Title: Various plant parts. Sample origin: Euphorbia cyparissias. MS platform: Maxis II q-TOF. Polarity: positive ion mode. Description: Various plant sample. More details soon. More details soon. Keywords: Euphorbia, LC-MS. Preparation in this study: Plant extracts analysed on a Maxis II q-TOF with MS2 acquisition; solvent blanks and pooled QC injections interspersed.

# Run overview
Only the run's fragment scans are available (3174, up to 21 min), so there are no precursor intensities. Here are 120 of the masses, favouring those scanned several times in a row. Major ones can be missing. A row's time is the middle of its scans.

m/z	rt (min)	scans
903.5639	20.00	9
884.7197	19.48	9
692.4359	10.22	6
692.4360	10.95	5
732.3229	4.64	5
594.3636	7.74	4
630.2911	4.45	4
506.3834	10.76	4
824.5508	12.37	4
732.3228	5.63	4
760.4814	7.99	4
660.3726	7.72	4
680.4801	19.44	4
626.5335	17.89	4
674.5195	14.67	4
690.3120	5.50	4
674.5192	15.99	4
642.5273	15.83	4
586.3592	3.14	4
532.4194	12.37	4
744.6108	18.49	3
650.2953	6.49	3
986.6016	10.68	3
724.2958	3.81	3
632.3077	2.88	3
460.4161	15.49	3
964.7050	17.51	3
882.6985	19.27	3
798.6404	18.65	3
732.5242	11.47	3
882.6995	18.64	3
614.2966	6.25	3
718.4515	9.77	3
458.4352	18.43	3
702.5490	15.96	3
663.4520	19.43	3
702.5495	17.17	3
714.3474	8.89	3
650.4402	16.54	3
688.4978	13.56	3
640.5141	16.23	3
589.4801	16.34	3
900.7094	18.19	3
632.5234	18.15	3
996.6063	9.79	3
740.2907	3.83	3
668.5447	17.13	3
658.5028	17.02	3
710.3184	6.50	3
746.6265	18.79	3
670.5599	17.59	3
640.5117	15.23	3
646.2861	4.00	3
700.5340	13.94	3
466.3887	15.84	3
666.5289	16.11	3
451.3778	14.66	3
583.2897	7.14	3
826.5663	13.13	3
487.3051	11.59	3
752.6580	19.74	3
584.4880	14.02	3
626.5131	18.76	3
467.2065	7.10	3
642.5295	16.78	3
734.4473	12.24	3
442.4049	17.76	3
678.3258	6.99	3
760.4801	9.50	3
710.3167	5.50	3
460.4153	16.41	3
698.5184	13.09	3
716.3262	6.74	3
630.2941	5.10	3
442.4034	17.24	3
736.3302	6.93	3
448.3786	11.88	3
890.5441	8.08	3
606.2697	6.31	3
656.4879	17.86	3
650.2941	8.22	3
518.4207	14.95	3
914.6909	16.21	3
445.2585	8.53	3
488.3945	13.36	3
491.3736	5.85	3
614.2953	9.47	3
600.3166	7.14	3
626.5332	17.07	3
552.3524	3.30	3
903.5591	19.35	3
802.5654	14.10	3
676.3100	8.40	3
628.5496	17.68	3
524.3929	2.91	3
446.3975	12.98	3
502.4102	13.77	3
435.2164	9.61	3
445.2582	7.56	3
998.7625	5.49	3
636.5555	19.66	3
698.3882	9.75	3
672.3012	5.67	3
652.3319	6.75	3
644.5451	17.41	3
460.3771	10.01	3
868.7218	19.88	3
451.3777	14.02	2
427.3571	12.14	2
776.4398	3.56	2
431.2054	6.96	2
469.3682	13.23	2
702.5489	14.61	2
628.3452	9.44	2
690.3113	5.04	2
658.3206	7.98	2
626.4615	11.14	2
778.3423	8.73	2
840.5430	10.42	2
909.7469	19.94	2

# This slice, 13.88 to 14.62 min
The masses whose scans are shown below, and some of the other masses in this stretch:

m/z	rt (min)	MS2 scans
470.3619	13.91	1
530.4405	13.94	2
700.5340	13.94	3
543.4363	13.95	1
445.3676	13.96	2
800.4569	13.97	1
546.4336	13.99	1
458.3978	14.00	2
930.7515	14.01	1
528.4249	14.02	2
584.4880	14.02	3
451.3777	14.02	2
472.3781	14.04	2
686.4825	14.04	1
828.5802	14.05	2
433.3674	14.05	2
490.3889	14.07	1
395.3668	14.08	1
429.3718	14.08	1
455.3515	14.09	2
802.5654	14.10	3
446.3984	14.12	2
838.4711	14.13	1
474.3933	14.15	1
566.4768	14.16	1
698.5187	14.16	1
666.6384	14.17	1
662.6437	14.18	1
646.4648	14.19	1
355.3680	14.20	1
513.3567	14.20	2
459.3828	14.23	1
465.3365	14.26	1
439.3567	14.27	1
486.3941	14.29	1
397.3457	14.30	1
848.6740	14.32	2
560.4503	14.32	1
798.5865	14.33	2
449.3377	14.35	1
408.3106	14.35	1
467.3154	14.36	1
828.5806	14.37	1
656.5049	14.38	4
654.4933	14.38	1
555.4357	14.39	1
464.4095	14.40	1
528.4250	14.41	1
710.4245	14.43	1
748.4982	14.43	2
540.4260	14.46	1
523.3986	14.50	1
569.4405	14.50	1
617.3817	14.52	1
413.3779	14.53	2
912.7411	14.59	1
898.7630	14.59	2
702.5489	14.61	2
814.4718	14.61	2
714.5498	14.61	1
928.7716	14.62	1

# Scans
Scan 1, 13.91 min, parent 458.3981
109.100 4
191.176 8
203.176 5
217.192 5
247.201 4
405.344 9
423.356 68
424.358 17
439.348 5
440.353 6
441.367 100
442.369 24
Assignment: Ion formula C30H52NO2+; adduct and structure open. This scan alone may not settle the call.

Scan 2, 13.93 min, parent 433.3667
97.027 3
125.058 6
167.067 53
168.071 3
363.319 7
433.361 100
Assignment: Formula candidates: C23H49N2O5+, score 0.08. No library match.

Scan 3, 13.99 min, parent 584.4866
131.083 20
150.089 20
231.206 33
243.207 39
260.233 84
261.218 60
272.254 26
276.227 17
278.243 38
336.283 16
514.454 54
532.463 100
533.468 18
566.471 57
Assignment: Fragment formulas: 566.471 C34H64NO5+, 261.218 C18H29O+. Ion C34H66NO6+, likely [M+H]+ of C34H65NO6; structure open.

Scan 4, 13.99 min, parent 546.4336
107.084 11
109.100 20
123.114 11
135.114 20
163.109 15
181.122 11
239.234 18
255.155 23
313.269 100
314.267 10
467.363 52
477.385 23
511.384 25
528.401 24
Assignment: Best ion formula, uncertain: C30H60NO7+. This ion alone may not settle the call.

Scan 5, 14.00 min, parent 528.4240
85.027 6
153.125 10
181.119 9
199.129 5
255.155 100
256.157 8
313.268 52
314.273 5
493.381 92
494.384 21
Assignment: Ion formula C30H58NO6+; adduct and structure open. This scan alone may not settle the call. Much of the strong signal is not assigned to this ion.

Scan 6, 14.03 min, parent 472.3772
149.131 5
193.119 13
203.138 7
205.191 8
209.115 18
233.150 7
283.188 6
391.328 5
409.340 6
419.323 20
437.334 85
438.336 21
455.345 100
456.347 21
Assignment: Ion formula C30H50NO3+; adduct and structure open. This scan alone may not settle the call.

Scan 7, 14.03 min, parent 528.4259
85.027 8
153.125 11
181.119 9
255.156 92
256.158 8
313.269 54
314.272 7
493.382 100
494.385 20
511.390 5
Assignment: Assigned ions: 493.382 C30H53O5+, 255.156 C14H23O4+. Best ion formula, uncertain: C30H58NO6+.

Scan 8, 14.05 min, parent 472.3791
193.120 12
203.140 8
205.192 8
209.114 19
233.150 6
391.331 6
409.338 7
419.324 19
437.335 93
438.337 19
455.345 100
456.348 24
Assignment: Ion formula C30H50NO3+; adduct and structure open. This scan alone may not settle the call.

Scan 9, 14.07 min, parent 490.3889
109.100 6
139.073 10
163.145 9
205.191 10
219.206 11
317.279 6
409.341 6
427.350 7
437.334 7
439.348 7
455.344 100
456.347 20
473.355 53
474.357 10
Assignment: Best ion formula, uncertain: C30H52NO4+. This scan alone may not settle the call.

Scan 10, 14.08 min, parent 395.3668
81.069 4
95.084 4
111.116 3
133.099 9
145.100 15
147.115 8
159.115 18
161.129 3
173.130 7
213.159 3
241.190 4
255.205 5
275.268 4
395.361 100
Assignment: Formula candidates: C29H47+, score 0.51. If C29H47+: fragment formulas: 159.115 C12H15+, 145.100 C11H13+. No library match.

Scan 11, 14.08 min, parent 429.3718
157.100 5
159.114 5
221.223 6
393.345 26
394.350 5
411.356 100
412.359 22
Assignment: Formula candidates: C24H49N2O4+, score 0.14. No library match.

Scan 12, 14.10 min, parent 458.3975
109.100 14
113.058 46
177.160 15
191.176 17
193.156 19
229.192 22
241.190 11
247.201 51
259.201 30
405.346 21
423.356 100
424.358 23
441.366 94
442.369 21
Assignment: Ion formula C30H52NO2+; adduct and structure open. This scan alone may not settle the call.

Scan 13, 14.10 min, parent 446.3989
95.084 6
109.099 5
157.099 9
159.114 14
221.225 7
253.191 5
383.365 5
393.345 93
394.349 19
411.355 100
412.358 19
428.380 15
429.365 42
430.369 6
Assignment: Ion formula C29H52NO2+; adduct and structure open. This ion alone may not settle the call. Much of the strong signal is not assigned to this ion.

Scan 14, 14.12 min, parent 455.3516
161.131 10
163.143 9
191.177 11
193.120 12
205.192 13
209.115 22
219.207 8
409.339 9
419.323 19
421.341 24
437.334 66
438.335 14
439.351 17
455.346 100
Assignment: Ion formula C30H47O3+; adduct and structure open. This scan alone may not settle the call.

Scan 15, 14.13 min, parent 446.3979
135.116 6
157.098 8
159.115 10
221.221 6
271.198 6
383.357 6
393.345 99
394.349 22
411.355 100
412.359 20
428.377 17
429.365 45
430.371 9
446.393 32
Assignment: Best ion formula, uncertain: C29H52NO2+. This ion alone may not settle the call.

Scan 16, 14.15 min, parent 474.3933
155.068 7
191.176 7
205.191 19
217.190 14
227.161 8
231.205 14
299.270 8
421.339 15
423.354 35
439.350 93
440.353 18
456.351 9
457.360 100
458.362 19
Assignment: Best ion formula, uncertain: C30H52NO3+. This ion alone may not settle the call.

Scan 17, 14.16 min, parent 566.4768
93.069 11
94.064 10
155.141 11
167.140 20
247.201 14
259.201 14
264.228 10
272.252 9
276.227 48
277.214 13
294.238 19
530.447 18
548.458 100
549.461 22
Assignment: Assigned ions: 277.214 C18H29O2+, 94.064 C6H8N+, 93.069 C7H9+. Best ion formula, uncertain: C34H64NO5+.

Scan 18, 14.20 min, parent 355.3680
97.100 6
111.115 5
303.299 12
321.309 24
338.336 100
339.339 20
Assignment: Ion formula C22H47N2O+; adduct and structure open. This ion alone may not settle the call.

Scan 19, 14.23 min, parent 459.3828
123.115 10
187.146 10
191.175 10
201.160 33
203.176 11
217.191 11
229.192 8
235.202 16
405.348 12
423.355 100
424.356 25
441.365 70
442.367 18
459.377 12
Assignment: Neutral losses: 3 H2O to 405.348. Ion formula C30H51O3+; adduct and structure open. Much of the strong signal is not assigned to this ion.

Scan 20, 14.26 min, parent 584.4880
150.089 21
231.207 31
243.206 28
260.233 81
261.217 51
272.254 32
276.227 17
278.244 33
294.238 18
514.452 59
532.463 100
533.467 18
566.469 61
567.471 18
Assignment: Fragment formulas: 278.244 C18H32NO+, 150.089 C9H12NO+. Ion C34H66NO6+, likely [M+H]+ of C34H65NO6; structure open.

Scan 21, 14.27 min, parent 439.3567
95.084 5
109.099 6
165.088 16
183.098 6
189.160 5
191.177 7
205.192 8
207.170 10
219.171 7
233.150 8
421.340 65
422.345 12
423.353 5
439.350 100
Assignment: Formula candidates: C25H47N2O4+, score 0.12. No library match.

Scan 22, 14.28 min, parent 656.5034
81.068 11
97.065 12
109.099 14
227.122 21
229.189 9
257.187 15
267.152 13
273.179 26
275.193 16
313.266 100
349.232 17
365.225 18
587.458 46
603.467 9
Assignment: Best ion formula, uncertain: C37H70NO8+. This scan alone may not settle the call. Much of the strong signal is not assigned to this ion.

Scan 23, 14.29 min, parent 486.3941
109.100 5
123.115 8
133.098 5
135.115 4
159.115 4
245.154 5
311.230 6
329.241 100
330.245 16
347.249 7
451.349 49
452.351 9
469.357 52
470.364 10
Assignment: Fragments: 470.364 C30H48NO3+, 123.115 C9H15+. Ion C31H52NO3+, likely [M+NH4]+ of C31H48O3; structure open. Much of the strong signal is not assigned to this ion.

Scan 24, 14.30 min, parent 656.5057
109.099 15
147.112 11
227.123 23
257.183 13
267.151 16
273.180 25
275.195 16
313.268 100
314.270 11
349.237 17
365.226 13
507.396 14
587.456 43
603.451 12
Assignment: Best ion formula, uncertain: C37H70NO8+. This scan alone may not settle the call. Much of the strong signal is not assigned to this ion.

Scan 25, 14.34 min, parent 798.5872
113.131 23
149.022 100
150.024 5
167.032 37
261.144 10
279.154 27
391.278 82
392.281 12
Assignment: Ion C48H80NO8+, likely [2M+NH4]+ of C24H38O4; structure open. Likely class: Benzene and substituted derivatives. This ion alone may not settle the call.

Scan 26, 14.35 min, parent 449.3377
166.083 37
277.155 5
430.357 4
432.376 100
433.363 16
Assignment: Ion formula C26H45N2O4+; adduct and structure open. This ion alone may not settle the call. Much of the strong signal is not assigned to this ion.

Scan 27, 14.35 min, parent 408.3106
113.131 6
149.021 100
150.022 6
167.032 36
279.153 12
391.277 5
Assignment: Appears at about the same time as scan 25, and the two masses fit one molecule, C24H38O4, as [2M+NH4]+ there and [M+NH4]+ here. That would make the ion C24H42NO4+.

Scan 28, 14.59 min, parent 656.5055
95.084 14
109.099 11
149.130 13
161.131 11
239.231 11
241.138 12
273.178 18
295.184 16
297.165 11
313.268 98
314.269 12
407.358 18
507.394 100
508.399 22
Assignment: Ion formula C37H70NO8+; adduct and structure open. This scan alone may not settle the call. Much of the strong signal is not assigned to this ion.

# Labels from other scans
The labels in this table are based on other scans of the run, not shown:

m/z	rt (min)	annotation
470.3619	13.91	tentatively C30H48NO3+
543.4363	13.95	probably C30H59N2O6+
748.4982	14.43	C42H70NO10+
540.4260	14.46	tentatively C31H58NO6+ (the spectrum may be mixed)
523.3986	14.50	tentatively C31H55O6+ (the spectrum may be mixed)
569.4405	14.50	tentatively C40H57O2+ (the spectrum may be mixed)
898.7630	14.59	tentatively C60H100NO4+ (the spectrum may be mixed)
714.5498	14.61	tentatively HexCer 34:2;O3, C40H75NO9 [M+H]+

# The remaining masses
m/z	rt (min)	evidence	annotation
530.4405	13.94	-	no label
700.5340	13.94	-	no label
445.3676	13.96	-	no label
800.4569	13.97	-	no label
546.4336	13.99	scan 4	tentatively C30H60NO7+
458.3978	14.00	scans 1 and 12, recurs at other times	probably C30H52NO2+ (perhaps background, or a peak's tail)
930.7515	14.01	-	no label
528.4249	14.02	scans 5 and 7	probably C30H58NO6+ (the spectrum may be mixed)
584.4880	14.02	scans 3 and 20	probably C34H65NO6 [M+H]+
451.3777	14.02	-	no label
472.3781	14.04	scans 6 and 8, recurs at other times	probably C30H50NO3+ (perhaps background, or a peak's tail)
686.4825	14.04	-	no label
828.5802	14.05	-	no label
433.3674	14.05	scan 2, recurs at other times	no label (perhaps background, or a peak's tail)
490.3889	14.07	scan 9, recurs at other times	tentatively C30H52NO4+ (perhaps background, or a peak's tail)
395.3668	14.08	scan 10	no label
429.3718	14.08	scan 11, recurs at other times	no label (perhaps background, or a peak's tail)
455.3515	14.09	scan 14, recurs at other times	probably C30H47O3+ (perhaps background, or a peak's tail)
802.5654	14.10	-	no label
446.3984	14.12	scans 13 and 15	probably C29H52NO2+ (the spectrum may be mixed)
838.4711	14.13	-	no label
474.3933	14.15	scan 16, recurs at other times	tentatively C30H52NO3+ (perhaps background, or a peak's tail)
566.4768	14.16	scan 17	tentatively C34H64NO5+
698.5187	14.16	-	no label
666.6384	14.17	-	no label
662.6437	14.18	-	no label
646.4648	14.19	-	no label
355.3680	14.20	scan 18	probably C22H47N2O+
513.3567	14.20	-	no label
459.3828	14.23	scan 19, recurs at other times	probably C30H51O3+ (the spectrum may be mixed) (perhaps background, or a peak's tail)
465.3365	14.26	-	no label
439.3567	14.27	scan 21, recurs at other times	no label (perhaps background, or a peak's tail)
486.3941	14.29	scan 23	probably C31H48O3 [M+NH4]+ (the spectrum may be mixed)
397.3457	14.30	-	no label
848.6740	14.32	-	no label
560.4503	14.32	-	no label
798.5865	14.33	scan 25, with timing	probably [2M+NH4]+ of the molecule that gives 408.3106 (C24H38O4)
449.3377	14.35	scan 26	probably C26H45N2O4+ (the spectrum may be mixed)
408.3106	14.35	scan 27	probably C24H38O4 [M+NH4]+ (the spectrum may be mixed)
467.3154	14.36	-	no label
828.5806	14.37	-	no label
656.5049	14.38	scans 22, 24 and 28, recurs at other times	tentatively C37H70NO8+ (the spectrum may be mixed) (perhaps background, or a peak's tail)
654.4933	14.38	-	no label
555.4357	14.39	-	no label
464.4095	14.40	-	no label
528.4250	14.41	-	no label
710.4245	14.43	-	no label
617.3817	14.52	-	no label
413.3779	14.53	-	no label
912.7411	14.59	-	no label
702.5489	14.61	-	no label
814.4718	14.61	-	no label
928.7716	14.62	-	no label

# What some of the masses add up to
- At 14.35 min, 2 masses probably come from one molecule, C24H38O4: 408.3106 [M+NH4]+ and 798.5865 [2M+NH4]+.